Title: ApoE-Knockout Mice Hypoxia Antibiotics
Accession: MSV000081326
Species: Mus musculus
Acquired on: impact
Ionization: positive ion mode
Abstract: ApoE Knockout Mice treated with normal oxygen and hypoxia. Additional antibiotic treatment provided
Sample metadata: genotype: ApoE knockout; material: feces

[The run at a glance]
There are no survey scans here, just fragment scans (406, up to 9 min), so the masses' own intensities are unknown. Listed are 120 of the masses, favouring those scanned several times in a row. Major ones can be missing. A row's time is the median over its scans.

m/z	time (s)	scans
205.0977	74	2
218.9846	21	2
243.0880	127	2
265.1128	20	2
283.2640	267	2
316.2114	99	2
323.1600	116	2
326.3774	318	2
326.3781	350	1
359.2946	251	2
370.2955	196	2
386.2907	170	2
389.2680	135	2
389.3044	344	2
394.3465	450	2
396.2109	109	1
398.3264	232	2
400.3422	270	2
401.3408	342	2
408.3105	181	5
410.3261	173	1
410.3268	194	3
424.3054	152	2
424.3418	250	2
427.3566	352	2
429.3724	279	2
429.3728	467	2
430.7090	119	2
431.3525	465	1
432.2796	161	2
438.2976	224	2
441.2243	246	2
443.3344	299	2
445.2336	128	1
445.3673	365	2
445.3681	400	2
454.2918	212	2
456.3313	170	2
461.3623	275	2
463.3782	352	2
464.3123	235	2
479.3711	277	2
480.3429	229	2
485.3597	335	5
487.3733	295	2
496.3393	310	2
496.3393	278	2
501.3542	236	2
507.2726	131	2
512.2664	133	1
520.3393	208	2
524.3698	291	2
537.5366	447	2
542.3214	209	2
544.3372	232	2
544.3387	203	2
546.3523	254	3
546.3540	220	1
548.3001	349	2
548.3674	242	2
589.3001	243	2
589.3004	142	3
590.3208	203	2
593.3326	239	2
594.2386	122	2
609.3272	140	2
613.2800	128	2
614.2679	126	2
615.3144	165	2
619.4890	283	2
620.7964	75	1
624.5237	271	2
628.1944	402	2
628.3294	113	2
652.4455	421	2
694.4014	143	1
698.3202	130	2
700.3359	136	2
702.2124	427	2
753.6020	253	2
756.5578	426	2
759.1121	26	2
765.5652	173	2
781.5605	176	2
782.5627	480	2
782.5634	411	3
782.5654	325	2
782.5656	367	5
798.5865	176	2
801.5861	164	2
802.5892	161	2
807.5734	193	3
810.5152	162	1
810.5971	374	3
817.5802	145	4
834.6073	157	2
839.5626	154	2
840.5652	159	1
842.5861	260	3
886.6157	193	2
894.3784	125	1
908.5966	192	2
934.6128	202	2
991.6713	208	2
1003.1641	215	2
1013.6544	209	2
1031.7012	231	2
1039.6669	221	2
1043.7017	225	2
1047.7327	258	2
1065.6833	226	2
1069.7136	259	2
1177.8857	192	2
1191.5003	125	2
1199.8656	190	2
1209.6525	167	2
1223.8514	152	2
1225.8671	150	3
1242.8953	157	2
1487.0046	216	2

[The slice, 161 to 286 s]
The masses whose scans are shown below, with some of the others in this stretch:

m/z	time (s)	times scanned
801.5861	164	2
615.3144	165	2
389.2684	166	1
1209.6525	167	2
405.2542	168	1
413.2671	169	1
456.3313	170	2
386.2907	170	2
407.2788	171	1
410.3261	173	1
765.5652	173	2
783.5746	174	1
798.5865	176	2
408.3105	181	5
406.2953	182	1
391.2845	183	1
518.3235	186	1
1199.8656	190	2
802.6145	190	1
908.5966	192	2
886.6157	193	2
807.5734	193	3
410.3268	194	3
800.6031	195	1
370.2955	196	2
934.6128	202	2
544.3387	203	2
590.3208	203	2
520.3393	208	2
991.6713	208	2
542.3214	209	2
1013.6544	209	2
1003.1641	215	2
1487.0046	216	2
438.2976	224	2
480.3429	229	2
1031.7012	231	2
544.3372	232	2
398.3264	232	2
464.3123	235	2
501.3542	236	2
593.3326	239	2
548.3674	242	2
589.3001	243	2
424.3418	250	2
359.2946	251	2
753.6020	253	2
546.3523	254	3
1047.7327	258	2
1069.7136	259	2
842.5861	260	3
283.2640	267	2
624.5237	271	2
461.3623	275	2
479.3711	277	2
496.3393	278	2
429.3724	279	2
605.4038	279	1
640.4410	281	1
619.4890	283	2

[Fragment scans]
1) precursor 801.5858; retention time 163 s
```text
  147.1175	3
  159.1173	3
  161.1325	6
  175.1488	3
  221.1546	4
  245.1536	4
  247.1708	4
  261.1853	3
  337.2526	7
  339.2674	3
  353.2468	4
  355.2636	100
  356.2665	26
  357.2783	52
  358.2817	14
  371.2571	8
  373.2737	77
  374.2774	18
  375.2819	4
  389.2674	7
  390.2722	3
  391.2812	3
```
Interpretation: Ion formula probably C48H81O9+. This scan alone may not settle the call. (p = 0.75).
Peak assignments: m/z 161.1325 C12H17+ | m/z 221.1546 C14H21O2+ | m/z 247.1708 C16H23O2+ | m/z 337.2526 C24H33O+ | m/z 353.2468 C24H33O2+ | m/z 355.2636 C24H35O2+ | m/z 357.2783 C24H37O2+ | m/z 371.2571 C24H35O3+ | m/z 373.2737 C24H37O3+ | m/z 389.2674 C24H37O4+

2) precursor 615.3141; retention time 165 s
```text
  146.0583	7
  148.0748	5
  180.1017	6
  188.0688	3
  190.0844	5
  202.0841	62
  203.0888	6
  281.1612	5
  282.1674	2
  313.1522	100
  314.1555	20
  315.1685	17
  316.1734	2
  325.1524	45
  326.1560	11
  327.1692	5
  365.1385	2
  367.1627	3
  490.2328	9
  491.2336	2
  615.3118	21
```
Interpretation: Tentatively Urobilinogen, CCC1=C(C)C(Cc2[nH]c(Cc3[nH]c(CC4NC(=O)C(C)=C4CC)c(C)c3CCC(=O)O)c(CCC(=O)O)c2C)NC1=O (C33H44N4O6, [M+Na]+). (p = 0.57).
Ranked candidates for C33H44N4O6 [M+Na]+: 57% Urobilinogen, CCC1=C(C)C(Cc2[nH]c(Cc3[nH]c(CC4NC(=O)C(C)=C4CC)c(C)c3CCC(=O)O)c(CCC(=O)O)c2C)NC1=O | 16% CCC1=C(C)C(Cc2[nH]c(Cc3[nH]c(CC4NC(=O)C(CC)=C4C)c(C)c3CCC(=O)O)c(CCC(=O)O)c2C)NC1=O | 27% something else
Peak assignments: m/z 146.0583 C7H9NNaO+ | m/z 180.1017 C10H14NO2+ | m/z 190.0844 C9H13NNaO2+ | m/z 202.0841 C10H13NNaO2+ | m/z 281.1612 C13H21N4O3+

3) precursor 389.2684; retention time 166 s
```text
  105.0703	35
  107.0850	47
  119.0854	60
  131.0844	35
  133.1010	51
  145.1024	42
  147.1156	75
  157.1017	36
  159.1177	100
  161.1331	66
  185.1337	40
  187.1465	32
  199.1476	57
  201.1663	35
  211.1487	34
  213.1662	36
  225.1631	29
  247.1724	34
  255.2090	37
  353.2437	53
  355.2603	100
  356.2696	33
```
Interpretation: Ion formula C24H37O4+; adduct and structure open.

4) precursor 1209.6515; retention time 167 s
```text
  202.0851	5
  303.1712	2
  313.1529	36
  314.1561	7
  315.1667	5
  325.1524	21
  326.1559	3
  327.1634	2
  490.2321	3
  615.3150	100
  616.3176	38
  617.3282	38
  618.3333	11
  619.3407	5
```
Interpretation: Ion formula probably C66H88N8NaO12+. The selected precursor is its M+2 isotope peak.

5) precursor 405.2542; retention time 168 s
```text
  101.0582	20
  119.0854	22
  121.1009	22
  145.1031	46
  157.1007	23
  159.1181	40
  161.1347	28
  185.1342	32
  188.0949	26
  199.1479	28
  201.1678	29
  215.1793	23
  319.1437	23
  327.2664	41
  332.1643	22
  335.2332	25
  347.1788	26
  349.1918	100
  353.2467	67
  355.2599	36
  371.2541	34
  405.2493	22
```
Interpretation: Mass differences fit C4H8 to 349.1918. Low-mass fragments fit 159.1181 C12H15+, 157.1007 C12H13+, 121.1009 C9H13+, 119.0854 C9H11+.

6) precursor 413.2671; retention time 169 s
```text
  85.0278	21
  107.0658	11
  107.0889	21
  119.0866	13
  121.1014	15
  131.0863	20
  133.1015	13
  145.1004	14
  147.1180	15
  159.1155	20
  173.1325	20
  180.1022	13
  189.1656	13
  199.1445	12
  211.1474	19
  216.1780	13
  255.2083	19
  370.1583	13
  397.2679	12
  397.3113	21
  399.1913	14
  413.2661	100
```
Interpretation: Ion formula probably C24H38NaO4+. This scan alone may not settle the call.

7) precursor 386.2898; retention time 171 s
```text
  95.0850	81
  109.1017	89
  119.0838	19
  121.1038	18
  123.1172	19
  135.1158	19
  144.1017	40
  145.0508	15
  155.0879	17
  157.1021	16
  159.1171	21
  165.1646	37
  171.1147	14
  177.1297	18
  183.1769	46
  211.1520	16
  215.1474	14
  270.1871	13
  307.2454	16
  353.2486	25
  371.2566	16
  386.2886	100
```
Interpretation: Ion formula probably C21H40NO5+. This scan alone may not settle the call. (p = 0.87).
Peak assignments: m/z 95.0850 C7H11+ | m/z 109.1017 C8H13+ | m/z 123.1172 C9H15+ | m/z 144.1017 C7H14NO2+ | m/z 145.0508 C6H9O4+ | m/z 157.1021 C12H13+ | m/z 159.1171 C12H15+ | m/z 165.1646 C12H21+ | m/z 270.1871 C18H24NO+ | m/z 386.2886 C21H40NO5+ (precursor)

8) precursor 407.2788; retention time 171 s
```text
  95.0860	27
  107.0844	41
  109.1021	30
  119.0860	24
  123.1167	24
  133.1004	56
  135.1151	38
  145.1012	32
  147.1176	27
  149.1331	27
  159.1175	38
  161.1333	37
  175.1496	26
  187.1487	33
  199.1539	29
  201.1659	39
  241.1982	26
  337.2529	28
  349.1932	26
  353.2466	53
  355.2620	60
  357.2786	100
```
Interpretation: Ion formula probably C24H39O5+.

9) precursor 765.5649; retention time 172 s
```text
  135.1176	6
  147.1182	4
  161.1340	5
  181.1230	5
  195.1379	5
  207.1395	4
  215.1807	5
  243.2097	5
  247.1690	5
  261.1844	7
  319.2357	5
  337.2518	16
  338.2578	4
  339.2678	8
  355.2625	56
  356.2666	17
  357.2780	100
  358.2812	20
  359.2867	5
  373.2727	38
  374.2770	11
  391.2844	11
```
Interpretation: Ion formula probably C48H77O7+. (p = 0.88). Likely class: Steroids and steroid derivatives. This scan alone may not settle the call.
Peak assignments: m/z 135.1176 C10H15+ | m/z 181.1230 C11H17O2+ | m/z 195.1379 C12H19O2+ | m/z 215.1807 C16H23+ | m/z 247.1690 C16H23O2+ | m/z 261.1844 C17H25O2+ | m/z 337.2518 C24H33O+ | m/z 339.2678 C24H35O+ | m/z 355.2625 C24H35O2+ | m/z 357.2780 C24H37O2+ | m/z 373.2727 C24H37O3+ | m/z 391.2844 C24H39O4+

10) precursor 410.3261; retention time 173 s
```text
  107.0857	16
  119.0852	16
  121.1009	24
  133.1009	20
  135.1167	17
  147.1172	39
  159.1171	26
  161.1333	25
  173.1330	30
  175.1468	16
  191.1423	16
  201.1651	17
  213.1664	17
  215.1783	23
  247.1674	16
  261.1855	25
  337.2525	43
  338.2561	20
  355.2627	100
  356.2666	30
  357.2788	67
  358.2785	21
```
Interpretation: Ion formula C24H44NO4+; adduct and structure open.

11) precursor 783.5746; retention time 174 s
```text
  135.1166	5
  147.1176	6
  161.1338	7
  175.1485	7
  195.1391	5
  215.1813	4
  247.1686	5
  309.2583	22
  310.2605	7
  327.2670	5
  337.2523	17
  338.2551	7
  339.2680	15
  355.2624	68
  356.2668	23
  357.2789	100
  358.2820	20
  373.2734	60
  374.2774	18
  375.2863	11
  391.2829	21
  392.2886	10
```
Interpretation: Ion formula probably C48H79O8+. (p = 0.59).
Ranked candidates for C48H78O8 [M+H]+: 29% CC(CCC(=O)OC1CCC2(C)C(C1)CC(O)C1C2CC(O)C2(C)C(C(C)CCC(=O)O)CCC12)C1CCC2C3CCC4CC(O)CCC4(C)C3CC(O)C12C | 14% CC(CCC(=O)O)C1CCC2C3C(O)CC4CC(OC(=O)CCC(C)C5CCC6C7C(O)CC8CC(O)CCC8(C)C7CC(O)C56C)CCC4(C)C3CCC12C | 4% CC(CCC(=O)OC1CCC2(C)C(C1)CC(O)C1C2CC(O)C2(C)C(C(C)CCC(=O)O)CCC12)C1CCC2C3C(O)CC4CC(O)CCC4(C)C3CCC12C | 53% something else
Peak assignments: m/z 135.1166 C10H15+ | m/z 147.1176 C11H15+ | m/z 175.1485 C13H19+ | m/z 195.1391 C12H19O2+ | m/z 247.1686 C16H23O2+ | m/z 309.2583 C23H33+ | m/z 327.2670 C23H35O+ | m/z 337.2523 C24H33O+ | m/z 339.2680 C24H35O+ | m/z 355.2624 C24H35O2+ | m/z 357.2789 C24H37O2+ | m/z 373.2734 C24H37O3+ | m/z 391.2829 C24H39O4+

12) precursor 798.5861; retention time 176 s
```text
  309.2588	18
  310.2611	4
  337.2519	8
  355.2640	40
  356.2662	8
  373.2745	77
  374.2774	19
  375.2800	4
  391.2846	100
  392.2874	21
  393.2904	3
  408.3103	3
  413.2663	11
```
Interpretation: Ion formula probably C48H80NO8+. Another ion of the same compound would help confirm this. (p = 0.88).
Peak assignments: m/z 309.2588 C23H33+ | m/z 337.2519 C24H33O+ | m/z 355.2640 C24H35O2+ | m/z 373.2745 C24H37O3+ | m/z 391.2846 C24H39O4+

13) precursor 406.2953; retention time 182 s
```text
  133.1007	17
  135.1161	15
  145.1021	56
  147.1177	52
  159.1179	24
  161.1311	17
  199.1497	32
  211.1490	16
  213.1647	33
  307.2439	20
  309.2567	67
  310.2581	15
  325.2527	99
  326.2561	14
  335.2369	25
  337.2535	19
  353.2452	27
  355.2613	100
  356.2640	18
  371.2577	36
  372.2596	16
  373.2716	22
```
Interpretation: Likely formula C24H36O4 ([M+NH4]+, ion C24H40NO4+). (p = 0.86). Likely class: Steroids and steroid derivatives.
Ranked candidates: 49% 3,12-Diketocholanic acid, CC(CCC(=O)O)C1CCC2C3CCC4CC(=O)CCC4(C)C3CC(=O)C12C as [M+NH4]+ | 4% CC(CCC(N)=O)C1CCC2C3C(O)CC4CC(O)CCC4(C)C3CC(=O)C12C as [M+H]+ | 3% 7,12-Dioxo-5beta-cholan-24-oic acid, CC(CCC(=O)O)C1CCC2C3C(=O)CC4CCCCC4(C)C3CC(=O)C12C as [M+NH4]+ | 44% something else
Peak assignments: m/z 133.1007 C10H13+ | m/z 135.1161 C10H15+ | m/z 145.1021 C11H13+ | m/z 147.1177 C11H15+ | m/z 159.1179 C12H15+ | m/z 199.1497 C15H19+ | m/z 211.1490 C16H19+ | m/z 213.1647 C16H21+ | m/z 307.2439 C23H31+ | m/z 309.2567 C23H33+ | m/z 325.2527 C23H33O+ | m/z 335.2369 C24H31O+ | m/z 371.2577 C24H35O3+ (loss of H2O + NH3)

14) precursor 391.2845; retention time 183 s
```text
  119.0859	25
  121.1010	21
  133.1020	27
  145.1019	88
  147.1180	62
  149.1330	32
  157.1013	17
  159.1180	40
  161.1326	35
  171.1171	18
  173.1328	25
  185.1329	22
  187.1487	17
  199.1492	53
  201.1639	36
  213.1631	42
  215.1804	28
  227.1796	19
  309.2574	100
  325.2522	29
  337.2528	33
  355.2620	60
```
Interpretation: C24H38O4, seen as [M+H]+. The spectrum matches 12-Ketolithocholic acid, CC(CCC(=O)O)C1CCC2C3CCC4CC(O)CCC4(C)C3CC(=O)C12C (MSI level 2).
Peak assignments: m/z 119.0859 C9H11+ | m/z 121.1010 C9H13+ | m/z 133.1020 C10H13+ | m/z 145.1019 C11H13+ | m/z 147.1180 C11H15+ | m/z 149.1330 C11H17+ | m/z 157.1013 C12H13+ | m/z 159.1180 C12H15+ | m/z 161.1326 C12H17+ | m/z 171.1171 C13H15+ | m/z 173.1328 C13H17+ | m/z 185.1329 C14H17+ | m/z 187.1487 C14H19+ | m/z 199.1492 C15H19+ | m/z 201.1639 C15H21+ | m/z 213.1631 C16H21+ | m/z 215.1804 C16H23+ | m/z 227.1796 C17H23+ | m/z 309.2574 C23H33+ | m/z 337.2528 C24H33O+ (loss of 3 H2O) | m/z 355.2620 C24H35O2+ (loss of 2 H2O)

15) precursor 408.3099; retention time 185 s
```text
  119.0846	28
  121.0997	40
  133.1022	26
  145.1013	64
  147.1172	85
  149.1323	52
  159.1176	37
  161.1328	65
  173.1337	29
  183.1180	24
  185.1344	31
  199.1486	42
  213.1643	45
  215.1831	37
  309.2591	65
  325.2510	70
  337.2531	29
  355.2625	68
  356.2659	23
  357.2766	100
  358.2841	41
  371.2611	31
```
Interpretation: Comes out with scan 14, and together they fit one molecule, C24H38O4, as [M+H]+ there and [M+NH4]+ here. So this ion is probably C24H42NO4+.
Ranked candidates for C24H38O4 [M+NH4]+: 23% 12-Ketolithocholic acid, CC(CCC(=O)O)C1CCC2C3CCC4CC(O)CCC4(C)C3CC(=O)C12C | 11% 3a,7k-chenodeoxy-cholic-acid, CC(CCC(=O)O)C1CCC2C3C(=O)CC4CC(O)CCC4(C)C3CCC12C | 5% 7alpha-hydroxy-3-oxo-5beta-cholan-24-oate, CC(CCC(=O)O)C1CCC2C3C(O)CC4CC(=O)CCC4(C)C3CCC12C | 61% something else
Peak assignments: m/z 133.1022 C10H13+ | m/z 145.1013 C11H13+ | m/z 147.1172 C11H15+ | m/z 149.1323 C11H17+ | m/z 159.1176 C12H15+ | m/z 161.1328 C12H17+ | m/z 173.1337 C13H17+ | m/z 183.1180 C14H15+ | m/z 199.1486 C15H19+ | m/z 213.1643 C16H21+ | m/z 309.2591 C23H33+ | m/z 337.2531 C24H33O+ | m/z 355.2625 C24H35O2+ (loss of 2 H2O + NH3)

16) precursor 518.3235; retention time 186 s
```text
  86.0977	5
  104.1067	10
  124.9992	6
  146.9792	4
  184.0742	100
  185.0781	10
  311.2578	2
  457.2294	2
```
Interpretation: Likely formula C26H48NO7P ([M+H]+, ion C26H49NO7P+). (p = 0.86).
Peak assignments: m/z 104.1067 C5H14NO+ | m/z 124.9992 C2H6O4P+ | m/z 184.0742 C5H15NO4P+

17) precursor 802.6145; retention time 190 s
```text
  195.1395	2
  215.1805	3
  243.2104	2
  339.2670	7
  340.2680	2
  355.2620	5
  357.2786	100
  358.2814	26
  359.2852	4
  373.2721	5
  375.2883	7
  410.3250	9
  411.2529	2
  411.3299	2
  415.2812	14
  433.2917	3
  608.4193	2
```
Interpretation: Ion formula probably C48H84NO8+. (p = 0.90). Likely class: Steroids and steroid derivatives. Another ion of the same compound would help confirm this.
Peak assignments: m/z 339.2670 C24H35O+ | m/z 355.2620 C24H35O2+ | m/z 357.2786 C24H37O2+ | m/z 375.2883 C24H39O3+ | m/z 410.3250 C24H44NO4+

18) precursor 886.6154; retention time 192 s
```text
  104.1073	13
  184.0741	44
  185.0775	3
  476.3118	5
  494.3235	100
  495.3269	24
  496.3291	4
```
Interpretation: Ion formula probably C48H89NO11P+. This scan alone may not settle the call. (p = 0.71).
Peak assignments: m/z 104.1073 C5H14NO+ | m/z 184.0741 C5H15NO4P+ | m/z 476.3118 C24H47NO6P+ | m/z 494.3235 C24H49NO7P+

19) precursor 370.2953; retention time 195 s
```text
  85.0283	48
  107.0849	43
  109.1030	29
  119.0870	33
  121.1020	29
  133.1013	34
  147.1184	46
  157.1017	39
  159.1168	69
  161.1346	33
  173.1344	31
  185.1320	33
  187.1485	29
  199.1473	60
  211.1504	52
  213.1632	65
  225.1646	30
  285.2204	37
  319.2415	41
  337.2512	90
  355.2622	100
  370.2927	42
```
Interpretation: Ion formula C21H40NO4+; adduct and structure open. This scan alone may not settle the call. Some main peaks are unassigned, so the spectrum may be mixed.

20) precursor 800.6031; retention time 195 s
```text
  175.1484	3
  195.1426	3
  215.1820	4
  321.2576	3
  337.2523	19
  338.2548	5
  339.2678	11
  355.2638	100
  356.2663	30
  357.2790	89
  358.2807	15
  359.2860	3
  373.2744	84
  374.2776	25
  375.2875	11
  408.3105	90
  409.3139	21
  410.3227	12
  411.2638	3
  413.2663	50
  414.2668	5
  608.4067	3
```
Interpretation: Ion formula probably C48H82NO8+. (p = 0.62).
Peak assignments: m/z 337.2523 C24H33O+ | m/z 339.2678 C24H35O+ | m/z 355.2638 C24H35O2+ | m/z 357.2790 C24H37O2+ | m/z 373.2744 C24H37O3+ | m/z 408.3105 C24H42NO4+

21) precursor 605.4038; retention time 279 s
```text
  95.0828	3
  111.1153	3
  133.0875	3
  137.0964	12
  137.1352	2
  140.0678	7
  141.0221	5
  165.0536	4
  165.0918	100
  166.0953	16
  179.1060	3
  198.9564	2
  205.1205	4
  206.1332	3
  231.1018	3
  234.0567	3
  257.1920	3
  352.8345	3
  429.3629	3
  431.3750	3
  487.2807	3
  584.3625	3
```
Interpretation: Ion formula probably C35H57O8+. (p = 0.84). Likely class: Prenol lipids.
Peak assignments: m/z 137.0964 C9H13O+ | m/z 165.0918 C10H13O2+

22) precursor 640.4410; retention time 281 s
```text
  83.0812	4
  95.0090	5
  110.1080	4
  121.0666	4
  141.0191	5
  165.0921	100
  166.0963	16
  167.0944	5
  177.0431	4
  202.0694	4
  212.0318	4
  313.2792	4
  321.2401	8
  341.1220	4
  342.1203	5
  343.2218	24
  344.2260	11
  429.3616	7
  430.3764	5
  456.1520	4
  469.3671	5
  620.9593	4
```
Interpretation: Likely formula C35H58O9 ([M+NH4]+, ion C35H62NO9+). This scan alone may not settle the call. (p = 0.72).
Peak assignments: m/z 141.0191 C6H5O4+ | m/z 165.0921 C10H13O2+ | m/z 341.1220 C16H21O8+ | m/z 342.1203 C15H20NO8+

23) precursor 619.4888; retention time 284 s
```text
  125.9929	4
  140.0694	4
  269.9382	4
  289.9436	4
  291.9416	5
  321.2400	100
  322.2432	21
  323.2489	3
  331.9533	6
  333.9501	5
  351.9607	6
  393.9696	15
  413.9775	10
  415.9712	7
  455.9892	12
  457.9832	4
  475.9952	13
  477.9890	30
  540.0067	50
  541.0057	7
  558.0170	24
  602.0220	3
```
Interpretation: Ion formula C36H68NaO6+; adduct and structure open. Some main peaks are unassigned, so the spectrum may be mixed.

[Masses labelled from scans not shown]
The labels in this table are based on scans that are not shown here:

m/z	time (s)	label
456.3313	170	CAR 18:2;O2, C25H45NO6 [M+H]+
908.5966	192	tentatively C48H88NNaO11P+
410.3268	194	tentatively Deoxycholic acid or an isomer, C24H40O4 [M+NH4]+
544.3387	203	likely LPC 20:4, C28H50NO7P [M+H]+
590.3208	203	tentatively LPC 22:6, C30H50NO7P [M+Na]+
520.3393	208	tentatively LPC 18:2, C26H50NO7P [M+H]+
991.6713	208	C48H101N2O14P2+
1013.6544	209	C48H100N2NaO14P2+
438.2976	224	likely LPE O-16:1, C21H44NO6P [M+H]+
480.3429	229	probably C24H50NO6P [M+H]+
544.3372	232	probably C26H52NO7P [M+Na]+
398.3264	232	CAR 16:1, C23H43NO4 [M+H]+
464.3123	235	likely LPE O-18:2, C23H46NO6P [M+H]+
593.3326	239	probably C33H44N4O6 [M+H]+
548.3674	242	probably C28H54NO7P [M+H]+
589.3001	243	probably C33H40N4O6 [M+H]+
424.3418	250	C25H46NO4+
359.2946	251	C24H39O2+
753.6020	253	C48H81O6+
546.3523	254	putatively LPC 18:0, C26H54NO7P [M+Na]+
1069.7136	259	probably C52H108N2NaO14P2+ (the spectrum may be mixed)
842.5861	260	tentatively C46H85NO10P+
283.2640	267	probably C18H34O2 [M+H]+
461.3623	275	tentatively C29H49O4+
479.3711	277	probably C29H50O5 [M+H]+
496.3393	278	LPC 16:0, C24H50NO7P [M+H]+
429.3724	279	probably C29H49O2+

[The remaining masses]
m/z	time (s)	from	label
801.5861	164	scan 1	tentatively C48H81O9+
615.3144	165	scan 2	tentatively Urobilinogen, C33H44N4O6 [M+Na]+
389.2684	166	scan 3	probably C24H37O4+
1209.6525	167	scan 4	perhaps an isotope peak of C66H88N8NaO12+
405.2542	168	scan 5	no label
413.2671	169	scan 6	tentatively C24H38NaO4+
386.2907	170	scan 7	tentatively C21H40NO5+
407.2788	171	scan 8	tentatively C24H39O5+
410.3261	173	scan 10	probably C24H44NO4+
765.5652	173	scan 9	tentatively C48H77O7+
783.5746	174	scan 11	tentatively C48H79O8+
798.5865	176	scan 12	tentatively C48H80NO8+
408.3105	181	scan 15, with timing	probably [M+NH4]+ of the molecule that gives 391.2845 (putatively 12-Ketolithocholic acid)
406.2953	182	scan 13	probably C24H36O4 [M+NH4]+
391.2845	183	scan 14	putatively 12-Ketolithocholic acid, C24H38O4 [M+H]+
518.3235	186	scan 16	probably C26H48NO7P [M+H]+
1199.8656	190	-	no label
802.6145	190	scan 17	tentatively C48H84NO8+
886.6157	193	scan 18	tentatively C48H89NO11P+
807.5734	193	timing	probably [2M+Na]+ of the molecule that gives 410.3268 (tentatively Deoxycholic acid or an isomer)
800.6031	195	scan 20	tentatively C48H82NO8+
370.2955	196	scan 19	probably C21H40NO4+ (the spectrum may be mixed)
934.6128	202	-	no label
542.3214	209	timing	probably [M+Na]+ of the molecule that gives 520.3393 (tentatively LPC 18:2)
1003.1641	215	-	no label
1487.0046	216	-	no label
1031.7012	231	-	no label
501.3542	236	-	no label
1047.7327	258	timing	probably [2M+H]+ of the molecule that gives 546.3523 (putatively LPC 18:0)
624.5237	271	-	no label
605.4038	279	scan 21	tentatively C35H57O8+
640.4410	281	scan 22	probably C35H58O9 [M+NH4]+
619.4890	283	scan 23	probably C36H68NaO6+ (the spectrum may be mixed)

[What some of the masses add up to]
- At 183 s, 2 masses probably come from one molecule, putatively 12-Ketolithocholic acid (C24H38O4): 391.2845 [M+H]+ and 408.3105 [M+NH4]+.
- At 194 s, 2 masses probably come from one molecule, tentatively Deoxycholic acid or an isomer (C24H40O4): 410.3268 [M+NH4]+ and 807.5734 [2M+Na]+.
- At 208 s, 2 masses probably come from one molecule, tentatively LPC 18:2 (C26H50NO7P): 520.3393 [M+H]+ and 542.3214 [M+Na]+.
- At 254 s, 2 masses probably come from one molecule, putatively LPC 18:0 (C26H54NO7P): 546.3523 [M+Na]+ and 1047.7327 [2M+H]+.